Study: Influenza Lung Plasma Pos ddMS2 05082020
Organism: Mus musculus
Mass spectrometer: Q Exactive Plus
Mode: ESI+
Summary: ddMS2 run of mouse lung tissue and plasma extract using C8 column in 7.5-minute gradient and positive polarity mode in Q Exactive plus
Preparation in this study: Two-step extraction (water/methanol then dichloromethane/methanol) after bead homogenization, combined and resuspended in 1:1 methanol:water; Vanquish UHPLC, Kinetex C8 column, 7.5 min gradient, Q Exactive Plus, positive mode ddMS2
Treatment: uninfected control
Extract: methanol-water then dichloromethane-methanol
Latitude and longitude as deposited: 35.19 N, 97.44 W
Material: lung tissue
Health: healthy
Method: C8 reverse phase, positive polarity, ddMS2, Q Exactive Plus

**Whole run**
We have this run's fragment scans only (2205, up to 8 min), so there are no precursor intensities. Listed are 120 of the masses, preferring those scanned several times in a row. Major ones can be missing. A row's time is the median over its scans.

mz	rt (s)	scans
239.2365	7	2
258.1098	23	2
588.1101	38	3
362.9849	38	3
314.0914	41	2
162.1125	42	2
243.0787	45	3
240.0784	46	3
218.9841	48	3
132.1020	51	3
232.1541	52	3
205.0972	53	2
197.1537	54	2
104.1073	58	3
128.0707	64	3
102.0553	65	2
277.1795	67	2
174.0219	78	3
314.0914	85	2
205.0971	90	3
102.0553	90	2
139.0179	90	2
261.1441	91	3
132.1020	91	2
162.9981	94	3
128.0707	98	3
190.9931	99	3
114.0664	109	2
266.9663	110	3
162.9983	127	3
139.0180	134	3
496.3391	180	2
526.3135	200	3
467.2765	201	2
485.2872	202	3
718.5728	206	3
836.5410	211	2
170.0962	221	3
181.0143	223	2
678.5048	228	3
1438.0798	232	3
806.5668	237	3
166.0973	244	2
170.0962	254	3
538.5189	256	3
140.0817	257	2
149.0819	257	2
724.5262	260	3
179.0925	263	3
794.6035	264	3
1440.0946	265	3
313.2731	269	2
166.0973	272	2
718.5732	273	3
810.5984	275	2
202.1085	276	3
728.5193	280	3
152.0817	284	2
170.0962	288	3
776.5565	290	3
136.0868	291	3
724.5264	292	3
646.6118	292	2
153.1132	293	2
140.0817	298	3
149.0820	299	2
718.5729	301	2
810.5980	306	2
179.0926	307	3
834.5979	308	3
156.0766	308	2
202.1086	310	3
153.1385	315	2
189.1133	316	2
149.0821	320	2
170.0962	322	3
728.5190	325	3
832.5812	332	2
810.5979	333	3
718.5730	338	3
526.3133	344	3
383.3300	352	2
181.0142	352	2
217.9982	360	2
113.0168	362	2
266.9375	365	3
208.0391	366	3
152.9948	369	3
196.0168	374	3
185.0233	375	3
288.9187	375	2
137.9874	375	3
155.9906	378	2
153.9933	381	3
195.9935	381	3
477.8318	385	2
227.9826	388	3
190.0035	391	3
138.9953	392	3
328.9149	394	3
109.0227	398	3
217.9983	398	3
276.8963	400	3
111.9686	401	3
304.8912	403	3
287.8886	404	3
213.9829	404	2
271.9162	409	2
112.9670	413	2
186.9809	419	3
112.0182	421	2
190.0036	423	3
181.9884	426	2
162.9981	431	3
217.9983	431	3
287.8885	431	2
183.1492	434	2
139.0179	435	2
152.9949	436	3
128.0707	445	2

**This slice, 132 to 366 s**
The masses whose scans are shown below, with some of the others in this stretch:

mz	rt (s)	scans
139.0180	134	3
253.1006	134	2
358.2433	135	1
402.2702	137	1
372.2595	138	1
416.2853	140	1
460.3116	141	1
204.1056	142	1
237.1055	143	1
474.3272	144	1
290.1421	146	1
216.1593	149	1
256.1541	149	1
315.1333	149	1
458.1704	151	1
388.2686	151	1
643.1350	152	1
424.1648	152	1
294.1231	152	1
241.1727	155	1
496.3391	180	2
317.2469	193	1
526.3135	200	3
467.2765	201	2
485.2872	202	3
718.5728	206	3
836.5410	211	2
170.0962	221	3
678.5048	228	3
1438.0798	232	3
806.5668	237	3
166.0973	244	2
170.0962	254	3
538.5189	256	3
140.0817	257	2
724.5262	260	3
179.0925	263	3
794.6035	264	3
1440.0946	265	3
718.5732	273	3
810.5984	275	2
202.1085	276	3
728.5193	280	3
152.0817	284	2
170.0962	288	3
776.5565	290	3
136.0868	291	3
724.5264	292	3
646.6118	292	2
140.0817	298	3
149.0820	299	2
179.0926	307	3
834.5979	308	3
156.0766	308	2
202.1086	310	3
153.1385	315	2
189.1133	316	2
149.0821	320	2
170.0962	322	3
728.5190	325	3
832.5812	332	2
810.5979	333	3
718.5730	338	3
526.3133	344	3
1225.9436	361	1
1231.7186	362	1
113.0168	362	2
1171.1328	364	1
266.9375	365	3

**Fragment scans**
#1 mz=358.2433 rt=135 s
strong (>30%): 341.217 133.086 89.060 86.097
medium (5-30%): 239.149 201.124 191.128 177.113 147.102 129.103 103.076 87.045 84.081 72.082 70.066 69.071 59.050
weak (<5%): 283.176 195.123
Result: Composition C15H36NO8+; not identified further.
Peak formulas, by exact mass:
  283.176 C12H27O7+ (C3H9NO lost)
  239.149 C10H23O6+ (C5H13NO2 lost)
  195.123 C8H19O5+ (C7H17NO3 lost)
  191.128 C9H19O4+
  177.113 C8H17O4+
  147.102 C7H15O3+
  133.086 C6H13O3+
  103.076 C5H11O2+
  89.060 C4H9O2+
  87.045 C4H7O2+
  69.071 C5H9+
  59.050 C3H7O+

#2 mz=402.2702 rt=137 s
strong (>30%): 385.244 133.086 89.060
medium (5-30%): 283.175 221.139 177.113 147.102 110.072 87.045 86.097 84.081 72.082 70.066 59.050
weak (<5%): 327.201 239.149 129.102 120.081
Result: Likely formula C17H36O9 ([M+NH4]+, ion C17H40NO9+).
Ranked candidates for C17H36O9 [M+NH4]+:
  COCCOCCOCCOCCOCCOCCOCCOCCO, p=23%
  OCCOCCOCCOCCCOCCOCCOCCOCCO (in silico), p=6%
  OCCOCCOCCCOCCOCCOCCOCCOCCO (in silico), p=3%
  something else, p=68%
Peak formulas, by exact mass:
  385.244 C17H37O9+ (NH3 lost)
  239.149 C10H23O6+ (C7H17NO3 lost)
  221.139 C10H21O5+
  177.113 C8H17O4+
  147.102 C7H15O3+
  133.086 C6H13O3+
  89.060 C4H9O2+
  87.045 C4H7O2+
  59.050 C3H7O+

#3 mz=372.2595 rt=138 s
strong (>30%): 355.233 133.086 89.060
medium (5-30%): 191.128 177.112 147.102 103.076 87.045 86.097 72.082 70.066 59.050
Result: Likely formula C16H34O8 ([M+NH4]+, ion C16H38NO8+). Likely class: Organooxygen compounds.
Ranked candidates for C16H34O8 [M+NH4]+:
  COCCOCCOCCOCCOCCOCCOCCOC, p=8%
  CC(O)COC(C)COCCOCCOCCOCCOCCO (in silico), p=6%
  OCCCOCCOCCOCCOCCOCCOCCCO, p=4%
  something else, p=82%
Peak formulas, by exact mass:
  355.233 C16H35O8+ (NH3 lost)
  191.128 C9H19O4+
  177.112 C8H17O4+
  147.102 C7H15O3+
  133.086 C6H13O3+
  103.076 C5H11O2+
  89.060 C4H9O2+
  87.045 C4H7O2+
  59.050 C3H7O+

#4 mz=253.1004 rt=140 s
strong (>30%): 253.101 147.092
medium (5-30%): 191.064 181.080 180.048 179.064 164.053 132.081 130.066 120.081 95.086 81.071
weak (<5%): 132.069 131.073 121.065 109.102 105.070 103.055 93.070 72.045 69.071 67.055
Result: Ion formula probably C12H17N2O2S+.
Peak formulas, by exact mass:
  253.101 precursor
  191.064 C10H11N2S+ (C2H6O2 lost)
  181.080 C9H13N2S+ (C3H4O2 lost)
  180.048 C9H10NOS+ (C3H7NO lost)
  179.064 C9H11N2S+ (C3H6O2 lost)
  164.053 C9H10NS+ (C3H7NO2 lost)
  147.092 C9H11N2+ (C3H6O2S lost)
  132.081 C9H10N+ (C3H7NO2S lost)
  132.069 C8H8N2+•
  130.066 C9H8N+ (C3H9NO2S lost)
  121.065 C8H9O+ (C4H8N2OS lost)
  120.081 C8H10N+ (C4H7NO2S lost)
  109.102 C8H13+ (C4H4N2O2S lost)
  105.070 C8H9+ (C4H8N2O2S lost)
  103.055 C8H7+ (C4H10N2O2S lost)
  95.086 C7H11+ (C5H6N2O2S lost)
  93.070 C7H9+ (C5H8N2O2S lost)
  81.071 C6H9+ (C6H8N2O2S lost)
  72.045 C3H6NO+ (C9H11NOS lost)
  69.071 C5H9+ (C7H8N2O2S lost)
  67.055 C5H7+ (C7H10N2O2S lost)

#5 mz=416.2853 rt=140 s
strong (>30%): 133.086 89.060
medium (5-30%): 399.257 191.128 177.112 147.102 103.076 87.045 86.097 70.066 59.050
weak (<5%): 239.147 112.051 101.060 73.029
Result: Likely formula C18H38O9 ([M+NH4]+, ion C18H42NO9+).
Ranked candidates for C18H38O9 [M+NH4]+:
  CC(O)COC(C)COCCOCCOCCOCCOCCOCCO (in silico), p=13%
  COCCOCCOCCOCCOCCOCCOCCOCCCO, p=5%
  COCCOCCOCCOCCOCCOCCOCCOCCOC, p=5%
  CC(CO)OCC(C)OCCOCCOCCOCCOCCOCCO (in silico), p=3%
  something else, p=74%
Peak formulas, by exact mass:
  191.128 C9H19O4+
  147.102 C7H15O3+
  133.086 C6H13O3+
  103.076 C5H11O2+
  101.060 C5H9O2+
  89.060 C4H9O2+
  87.045 C4H7O2+
  73.029 C3H5O2+
  59.050 C3H7O+

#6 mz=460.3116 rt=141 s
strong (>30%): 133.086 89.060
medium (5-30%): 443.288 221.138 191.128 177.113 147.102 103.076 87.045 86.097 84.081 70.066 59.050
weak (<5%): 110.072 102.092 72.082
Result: Likely formula C20H42O10 ([M+NH4]+, ion C20H46NO10+). Likely class: Organooxygen compounds.
Ranked candidates for C20H42O10 [M+NH4]+:
  CC(O)COC(C)COCCOCCOCCOCCOCCOCCOCCO (in silico), p=9%
  CC(CO)OCC(C)OCCOCCOCCOCCOCCOCCOCCO (in silico), p=6%
  something else, p=85%
Peak formulas, by exact mass:
  443.288 C20H43O10+ (NH3 lost)
  191.128 C9H19O4+
  177.113 C8H17O4+
  147.102 C7H15O3+
  133.086 C6H13O3+
  103.076 C5H11O2+
  89.060 C4H9O2+
  87.045 C4H7O2+
  59.050 C3H7O+

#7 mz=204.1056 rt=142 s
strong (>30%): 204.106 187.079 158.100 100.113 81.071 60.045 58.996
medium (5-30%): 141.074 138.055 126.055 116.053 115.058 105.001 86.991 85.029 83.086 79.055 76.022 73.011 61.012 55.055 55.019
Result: Likely formula C9H17NO2S ([M+H]+, ion C9H18NO2S+). Likely class: Carboxylic acids and derivatives.
Ranked candidates for C9H17NO2S [M+H]+:
  2-pentyl-1,3-thiazolidine-4-carboxylic acid, CCCCCC1NC(C(=O)O)CS1, p=27%
  2-pentan-2-yl-1,3-thiazolidine-4-carboxylic acid, CCCC(C)C1NC(C(=O)O)CS1, p=12%
  CC(C)CCC1NC(C(=O)O)CS1 (in silico), p=4%
  CCC(C)CC1NC(C(=O)O)CS1 (in silico), p=3%
  something else, p=54%
Peak formulas, by exact mass:
  204.106 precursor
  187.079 C9H15O2S+ (NH3 lost)
  158.100 C8H16NS+ (CH2O2 lost)
  141.074 C8H13S+ (CH5NO2 lost)
  126.055 C6H8NO2+
  116.053 C5H10NS+ (C4H8O2 lost)
  115.058 C6H11S+ (C3H7NO2 lost)
  105.001 C3H5O2S+ (C6H13N lost)
  100.113 C6H14N+ (C3H4O2S lost)
  86.991 C3H3OS+ (C6H15NO lost)
  85.029 C4H5O2+ (C5H13NS lost)
  83.086 C6H11+ (C3H7NO2S lost)
  81.071 C6H9+ (C3H9NO2S lost)
  79.055 C6H7+
  76.022 C2H6NS+ (C7H12O2 lost)
  73.011 C3H5S+ (C6H13NO2 lost)
  61.012 C2H5S+ (C7H13NO2 lost)
  60.045 C2H6NO+ (C7H12OS lost)
  58.996 C2H3S+ (C7H15NO2 lost)
  55.055 C4H7+ (C5H11NO2S lost)
  55.019 C3H3O+ (C6H15NOS lost)

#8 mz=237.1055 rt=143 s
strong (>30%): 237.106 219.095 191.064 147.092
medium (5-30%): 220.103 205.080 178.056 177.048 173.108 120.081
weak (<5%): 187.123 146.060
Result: Formula only (level 4): C12H16N2OS, [M+H]+.
Peak formulas, by exact mass:
  237.106 precursor
  220.103 C12H16N2S+•
  219.095 C12H15N2S+ (H2O lost)
  205.080 C11H13N2S+ (CH4O lost)
  191.064 C10H11N2S+ (C2H6O lost)
  187.123 C12H15N2+ (H2OS lost)
  177.048 C9H9N2S+ (C3H8O lost)
  173.108 C11H13N2+ (CH4OS lost)
  147.092 C9H11N2+ (C3H6OS lost)
  146.060 C9H8NO+ (C3H9NS lost)
  120.081 C8H10N+ (C4H7NOS lost)

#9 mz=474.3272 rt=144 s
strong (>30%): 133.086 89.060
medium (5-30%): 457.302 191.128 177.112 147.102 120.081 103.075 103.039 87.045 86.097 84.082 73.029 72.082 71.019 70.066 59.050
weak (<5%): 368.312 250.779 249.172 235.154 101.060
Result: Likely formula C21H44O10 ([M+NH4]+, ion C21H48NO10+). Likely class: Organooxygen compounds.
Ranked candidates for C21H44O10 [M+NH4]+:
  CCOCCOCCOCCOCCOCCOCCOCCOCCOCCOC, p=12%
  something else, p=88%
Peak formulas, by exact mass:
  457.302 C21H45O10+ (NH3 lost)
  249.172 C12H25O5+
  235.154 C11H23O5+
  191.128 C9H19O4+
  177.112 C8H17O4+
  147.102 C7H15O3+
  133.086 C6H13O3+
  103.075 C5H11O2+
  103.039 C4H7O3+
  101.060 C5H9O2+
  89.060 C4H9O2+
  87.045 C4H7O2+
  73.029 C3H5O2+
  59.050 C3H7O+

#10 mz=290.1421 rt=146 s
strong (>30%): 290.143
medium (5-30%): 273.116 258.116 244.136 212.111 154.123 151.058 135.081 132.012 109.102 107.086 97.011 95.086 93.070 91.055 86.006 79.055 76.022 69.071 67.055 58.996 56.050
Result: Likely formula C13H23NO4S ([M+H]+, ion C13H24NO4S+). Likely class: Carboxylic acids and derivatives.
Ranked candidates for C13H23NO4S [M+H]+:
  COC(=O)CCCCCCCC1NC(C(=O)O)CS1 (in silico), p=19%
  something else, p=81%
Peak formulas, by exact mass:
  290.143 precursor
  273.116 C13H21O4S+ (NH3 lost)
  258.116 C12H20NO3S+ (CH4O lost)
  212.111 C11H18NOS+ (C2H6O3 lost)
  154.123 C9H16NO+ (C4H8O3S lost)
  151.058 C9H11S+
  135.081 C9H11O+
  132.012 C4H6NO2S+ (C9H18O2 lost)
  109.102 C8H13+ (C5H11NO4S lost)
  107.086 C8H11+ (C5H13NO4S lost)
  97.011 C5H5S+ (C8H19NO4 lost)
  95.086 C7H11+ (C6H13NO4S lost)
  93.070 C7H9+ (C6H15NO4S lost)
  91.055 C7H7+
  86.006 C3H4NS+
  79.055 C6H7+
  76.022 C2H6NS+
  69.071 C5H9+
  67.055 C5H7+
  58.996 C2H3S+
  56.050 C3H6N+

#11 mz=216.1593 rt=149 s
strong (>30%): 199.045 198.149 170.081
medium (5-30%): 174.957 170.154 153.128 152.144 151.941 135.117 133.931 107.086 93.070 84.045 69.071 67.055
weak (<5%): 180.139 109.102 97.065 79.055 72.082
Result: Likely formula C11H21NO3 ([M+H]+, ion C11H22NO3+). Much of the strong signal is not assigned to this ion.

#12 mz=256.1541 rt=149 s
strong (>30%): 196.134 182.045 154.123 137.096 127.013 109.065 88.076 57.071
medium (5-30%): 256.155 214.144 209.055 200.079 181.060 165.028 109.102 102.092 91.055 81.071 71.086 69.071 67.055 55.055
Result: Ion formula probably C13H22NO4+.
Peak formulas, by exact mass:
  256.155 precursor
  214.144 C11H20NO3+ (C2H2O lost)
  196.134 C11H18NO2+ (C2H4O2 lost)
  154.123 C9H16NO+ (C4H6O3 lost)
  137.096 C9H13O+ (C4H9NO3 lost)
  109.102 C8H13+ (C5H9NO4 lost)
  109.065 C7H9O+ (C6H13NO3 lost)
  102.092 C5H12NO+ (C8H10O3 lost)
  91.055 C7H7+ (C6H15NO4 lost)
  88.076 C4H10NO+ (C9H12O3 lost)
  81.071 C6H9+ (C7H13NO4 lost)
  71.086 C5H11+ (C8H11NO4 lost)
  69.071 C5H9+ (C8H13NO4 lost)
  67.055 C5H7+ (C8H15NO4 lost)
  57.071 C4H9+ (C9H13NO4 lost)
  55.055 C4H7+

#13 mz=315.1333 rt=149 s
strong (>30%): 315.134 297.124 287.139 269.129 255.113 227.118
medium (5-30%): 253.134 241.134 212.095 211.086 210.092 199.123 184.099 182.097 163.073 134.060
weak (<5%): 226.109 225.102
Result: Tentatively C=CC1=C(C)C(=O)NC1=Cc1[nH]c(C=O)c(CCC(=O)O)c1C or a related isomer (C17H18N2O4, [M+H]+). Likely class: Tetrapyrroles and derivatives.
Ranked candidates for C17H18N2O4 [M+H]+:
  C=CC1=C(C)C(=O)NC1=Cc1[nH]c(C=O)c(CCC(=O)O)c1C, p=41%
  C=CC1=C(C)C(=Cc2[nH]c(C=O)c(CCC(=O)O)c2C)NC1=O, p=23%
  something else, p=36%
Peak formulas, by exact mass:
  315.134 precursor
  297.124 C17H17N2O3+ (H2O lost)
  287.139 C16H19N2O3+ (CO lost)
  269.129 C16H17N2O2+ (CH2O2 lost)
  255.113 C15H15N2O2+ (C2H4O2 lost)
  253.134 C16H17N2O+ (CH2O3 lost)
  241.134 C15H17N2O+ (C2H2O3 lost)
  227.118 C14H15N2O+ (C3H4O3 lost)
  226.109 C11H16NO4+ (C6H3N lost)
  212.095 C13H12N2O+•
  210.092 C14H12NO+ (C3H7NO3 lost)
  199.123 C13H15N2+ (C4H4O4 lost)
  182.097 C13H12N+ (C4H7NO4 lost)
  163.073 C5H11N2O4+ (C12H8 lost)
  134.060 C8H8NO+ (C9H11NO3 lost)

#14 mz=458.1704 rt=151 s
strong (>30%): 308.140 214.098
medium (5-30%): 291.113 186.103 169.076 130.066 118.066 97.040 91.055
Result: Ion formula probably C26H24N3O5+.
Peak formulas, by exact mass:
  308.140 C18H18N3O2+ (C8H6O3 lost)
  214.098 C12H12N3O+
  186.103 C11H12N3+
  169.076 C11H9N2+
  130.066 C9H8N+
  118.066 C8H8N+
  97.040 C4H5N2O+
  91.055 C7H7+

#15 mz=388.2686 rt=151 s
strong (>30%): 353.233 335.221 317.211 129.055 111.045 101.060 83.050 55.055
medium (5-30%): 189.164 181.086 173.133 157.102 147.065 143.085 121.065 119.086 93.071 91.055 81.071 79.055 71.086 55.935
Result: [M+NH4]+ of C20H34O6; best candidate, uncertain: 6-keto-PGF1a, CCCCCC(O)C=CC1C(O)CC(O)C1CC(=O)CCCCC(=O)O. Likely class: Fatty Acyls.
Ranked candidates for C20H34O6 [M+NH4]+:
  6-keto-PGF1a, CCCCCC(O)C=CC1C(O)CC(O)C1CC(=O)CCCCC(=O)O, p=61%
  CCCCCC(O)C=CC1C(O)CC2OC(C(O)CCCC(=O)O)CC21, p=5%
  CCCCCC=CCC(O)C=CC(O)C1CC(O)C(CCCC(=O)O)O1, p=4%
  something else, p=30%
Peak formulas, by exact mass:
  353.233 C20H33O5+ (H2O + NH3 lost)
  189.164 C14H21+
  181.086 C10H13O3+
  173.133 C13H17+
  157.102 C12H13+
  147.065 C6H11O4+
  143.085 C11H11+
  129.055 C6H9O3+
  121.065 C8H9O+
  119.086 C9H11+
  111.045 C6H7O2+
  101.060 C5H9O2+
  93.071 C7H9+
  91.055 C7H7+
  83.050 C5H7O+
  81.071 C6H9+
  79.055 C6H7+
  71.086 C5H11+
  55.055 C4H7+

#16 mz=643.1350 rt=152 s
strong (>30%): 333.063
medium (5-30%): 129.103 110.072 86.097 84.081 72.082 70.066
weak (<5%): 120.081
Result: Small ions: 129.103 C6H13N2O+, 110.072 C5H8N3+, 86.097 C5H12N+, 84.081 C5H10N+, 72.082 C4H10N+, 70.066 C4H8N+.

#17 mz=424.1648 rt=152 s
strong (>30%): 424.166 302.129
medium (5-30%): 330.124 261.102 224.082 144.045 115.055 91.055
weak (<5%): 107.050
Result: [M+H]+ of C26H21N3O3, probably coelenterazine, Oc1ccc(Cc2nc3c(Cc4ccccc4)nc(-c4ccc(O)cc4)cn3c2O)cc1.
Ranked candidates for C26H21N3O3 [M+H]+:
  coelenterazine, Oc1ccc(Cc2nc3c(Cc4ccccc4)nc(-c4ccc(O)cc4)cn3c2O)cc1, p=80%
  something else, p=20%
Peak formulas, by exact mass:
  424.166 precursor
  330.124 C20H16N3O2+ (C6H6O lost)
  302.129 C19H16N3O+ (C7H6O2 lost)
  261.102 C17H13N2O+ (C9H9NO2 lost)
  224.082 C13H10N3O+
  144.045 C9H6NO+
  115.055 C9H7+
  107.050 C7H7O+ hydroxybenzyl
  91.055 C7H7+ benzyl/tropylium

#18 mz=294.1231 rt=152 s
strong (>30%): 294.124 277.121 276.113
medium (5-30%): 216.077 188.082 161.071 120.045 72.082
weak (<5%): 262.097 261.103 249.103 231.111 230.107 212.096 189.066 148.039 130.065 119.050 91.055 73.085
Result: [M+H]+ of C17H15N3O2; best candidate, uncertain: 4-(6-benzyl-4-hydroxy-5-iminopyrazin-2-yl)phenol, N=c1c(Cc2ccccc2)nc(-c2ccc(O)cc2)cn1O.
Ranked candidates for C17H15N3O2 [M+H]+:
  4-(6-benzyl-4-hydroxy-5-iminopyrazin-2-yl)phenol, N=c1c(Cc2ccccc2)nc(-c2ccc(O)cc2)cn1O, p=55%
  N=c1c(Cc2ccccc2)nc(-c2cccc(O)c2)cn1O (in silico), p=3%
  something else, p=42%
Peak formulas, by exact mass:
  294.124 precursor
  277.121 C17H15N3O+•
  276.113 C17H14N3O+ (H2O lost)
  249.103 C16H13N2O+ (CH3NO lost)
  230.107 C13H14N2O2+•
  216.077 C11H10N3O2+ (C6H6 lost)
  189.066 C10H9N2O2+ (C7H7N lost)
  188.082 C10H10N3O+ (C7H6O lost)
  161.071 C9H9N2O+ (C8H7NO lost)
  148.039 C8H6NO2+ (C9H10N2 lost)
  130.065 C9H8N+ (C8H8N2O2 lost)
  120.045 C7H6NO+ (C10H10N2O lost)
  119.050 C8H7O+ (C9H9N3O lost)
  91.055 C7H7+

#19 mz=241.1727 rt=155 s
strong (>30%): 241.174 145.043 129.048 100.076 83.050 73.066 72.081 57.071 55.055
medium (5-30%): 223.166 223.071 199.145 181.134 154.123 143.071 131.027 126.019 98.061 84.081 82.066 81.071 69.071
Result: Small ions: 84.081 C5H10N+, 82.066 C5H8N+, 81.071 C6H9+, 72.081 C4H10N+, 69.071 C5H9+, 57.071 C4H9+, 55.055 C4H7+.

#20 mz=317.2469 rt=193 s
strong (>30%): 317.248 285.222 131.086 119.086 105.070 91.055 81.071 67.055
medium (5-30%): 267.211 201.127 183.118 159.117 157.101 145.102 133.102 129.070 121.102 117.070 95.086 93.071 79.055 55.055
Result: Mass differences fit CH4O to 285.222. Small ions: 159.117 C12H15+, 157.101 C12H13+, 145.102 C11H13+, 133.102 C10H13+, 131.086 C10H11+, 129.070 C10H9+, 121.102 C9H13+, 119.086 C9H11+, 117.070 C9H9+, 105.070 C8H9+, 95.086 C7H11+, 93.071 C7H9+, 91.055 C7H7+, 81.071 C6H9+, 79.055 C6H7+, 67.055 C5H7+, 55.055 C4H7+.

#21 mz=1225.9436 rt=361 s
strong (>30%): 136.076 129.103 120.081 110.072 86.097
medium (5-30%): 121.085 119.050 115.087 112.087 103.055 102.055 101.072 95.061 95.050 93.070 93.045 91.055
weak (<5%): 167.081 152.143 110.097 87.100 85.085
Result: Small ions: 136.076 C8H10NO+, 129.103 C6H13N2O+, 120.081 C8H10N+, 115.087 C5H11N2O+, 112.087 C5H10N3+, 110.072 C5H8N3+, 103.055 C8H7+, 102.055 C4H8NO2+, 101.072 C4H9N2O+, 95.061 C5H7N2+, 95.050 C6H7O+, 93.070 C7H9+, 93.045 C5H5N2+, 91.055 C7H7+, 86.097 C5H12N+.

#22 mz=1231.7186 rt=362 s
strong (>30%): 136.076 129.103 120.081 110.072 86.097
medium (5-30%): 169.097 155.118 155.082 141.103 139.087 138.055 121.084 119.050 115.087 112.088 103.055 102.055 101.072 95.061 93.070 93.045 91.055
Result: Small ions: 155.118 C8H15N2O+, 155.082 C7H11N2O2+, 139.087 C7H11N2O+, 136.076 C8H10NO+, 120.081 C8H10N+, 115.087 C5H11N2O+, 112.088 C5H10N3+, 110.072 C5H8N3+, 103.055 C8H7+, 102.055 C4H8NO2+, 101.072 C4H9N2O+, 95.061 C5H7N2+, 93.070 C7H9+, 93.045 C5H5N2+, 91.055 C7H7+, 86.097 C5H12N+.

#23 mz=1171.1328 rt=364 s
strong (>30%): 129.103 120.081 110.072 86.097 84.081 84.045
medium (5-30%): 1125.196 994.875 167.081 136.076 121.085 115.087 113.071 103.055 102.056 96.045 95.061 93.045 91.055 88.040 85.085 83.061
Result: Small ions: 120.081 C8H10N+, 115.087 C5H11N2O+, 113.071 C5H9N2O+, 110.072 C5H8N3+, 103.055 C8H7+, 102.056 C4H8NO2+, 96.045 C5H6NO+, 95.061 C5H7N2+, 93.045 C5H5N2+, 91.055 C7H7+, 88.040 C3H6NO2+, 86.097 C5H12N+, 84.081 C5H10N+, 84.045 C4H6NO+, 83.061 C4H7N2+.

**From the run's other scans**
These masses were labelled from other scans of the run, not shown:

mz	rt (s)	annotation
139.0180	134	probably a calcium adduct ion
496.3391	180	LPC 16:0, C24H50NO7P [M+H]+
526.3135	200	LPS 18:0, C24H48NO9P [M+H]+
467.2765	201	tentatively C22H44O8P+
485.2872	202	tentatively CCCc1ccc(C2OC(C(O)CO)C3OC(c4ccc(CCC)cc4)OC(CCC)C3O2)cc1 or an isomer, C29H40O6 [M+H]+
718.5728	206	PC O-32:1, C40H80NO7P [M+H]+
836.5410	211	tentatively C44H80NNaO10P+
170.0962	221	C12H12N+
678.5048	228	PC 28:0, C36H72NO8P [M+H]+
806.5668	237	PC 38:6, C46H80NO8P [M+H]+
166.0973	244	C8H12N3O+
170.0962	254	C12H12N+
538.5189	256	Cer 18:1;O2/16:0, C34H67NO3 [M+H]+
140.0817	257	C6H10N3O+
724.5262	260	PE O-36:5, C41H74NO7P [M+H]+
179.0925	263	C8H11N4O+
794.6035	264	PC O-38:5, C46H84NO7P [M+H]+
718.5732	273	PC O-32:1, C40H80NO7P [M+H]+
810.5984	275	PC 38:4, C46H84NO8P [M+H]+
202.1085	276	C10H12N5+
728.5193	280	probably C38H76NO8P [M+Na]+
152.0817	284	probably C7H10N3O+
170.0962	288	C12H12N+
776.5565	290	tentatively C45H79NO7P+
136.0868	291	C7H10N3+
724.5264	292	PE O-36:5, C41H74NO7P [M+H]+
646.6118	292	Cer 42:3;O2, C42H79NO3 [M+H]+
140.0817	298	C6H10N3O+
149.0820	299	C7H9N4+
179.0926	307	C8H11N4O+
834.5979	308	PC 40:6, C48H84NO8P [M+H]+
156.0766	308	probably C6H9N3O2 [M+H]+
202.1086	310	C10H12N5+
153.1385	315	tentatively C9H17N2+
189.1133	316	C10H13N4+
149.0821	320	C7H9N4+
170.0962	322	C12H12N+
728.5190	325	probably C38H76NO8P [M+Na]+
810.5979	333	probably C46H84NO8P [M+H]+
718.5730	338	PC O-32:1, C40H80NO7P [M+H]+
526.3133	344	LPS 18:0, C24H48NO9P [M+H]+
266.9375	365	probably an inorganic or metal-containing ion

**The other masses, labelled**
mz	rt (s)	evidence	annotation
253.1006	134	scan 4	tentatively C12H17N2O2S+
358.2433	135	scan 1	C15H36NO8+
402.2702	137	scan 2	probably C17H36O9 [M+NH4]+
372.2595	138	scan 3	probably C16H34O8 [M+NH4]+
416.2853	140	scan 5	probably C18H38O9 [M+NH4]+
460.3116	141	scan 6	probably C20H42O10 [M+NH4]+
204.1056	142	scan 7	probably C9H17NO2S [M+H]+
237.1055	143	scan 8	probably C12H16N2OS [M+H]+
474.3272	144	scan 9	probably C21H44O10 [M+NH4]+
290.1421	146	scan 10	probably C13H23NO4S [M+H]+
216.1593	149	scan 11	probably C11H21NO3 [M+H]+ (the spectrum may be mixed)
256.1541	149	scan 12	tentatively C13H22NO4+
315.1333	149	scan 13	tentatively C=CC1=C(C)C(=O)NC1=Cc1[nH]c(C=O)c(CCC(=O)O)c1C or an isomer, C17H18N2O4 [M+H]+
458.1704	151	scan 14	tentatively C26H24N3O5+
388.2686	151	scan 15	tentatively 6-keto-PGF1a, C20H34O6 [M+NH4]+
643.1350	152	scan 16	unknown
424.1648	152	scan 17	likely coelenterazine, C26H21N3O3 [M+H]+
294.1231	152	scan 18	tentatively 4-(6-benzyl-4-hydroxy-5-iminopyrazin-2-yl)phenol, C17H15N3O2 [M+H]+
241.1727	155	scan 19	unknown
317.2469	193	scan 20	unknown
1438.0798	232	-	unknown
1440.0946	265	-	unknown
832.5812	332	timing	probably [M+Na]+ of the molecule that gives 810.5979 (C46H84NO8P)
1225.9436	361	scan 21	unknown
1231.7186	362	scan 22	unknown
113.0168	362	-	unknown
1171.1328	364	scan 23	unknown

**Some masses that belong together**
- At 333 s, 2 masses probably come from one molecule, C46H84NO8P: 810.5979 [M+H]+ and 832.5812 [M+Na]+.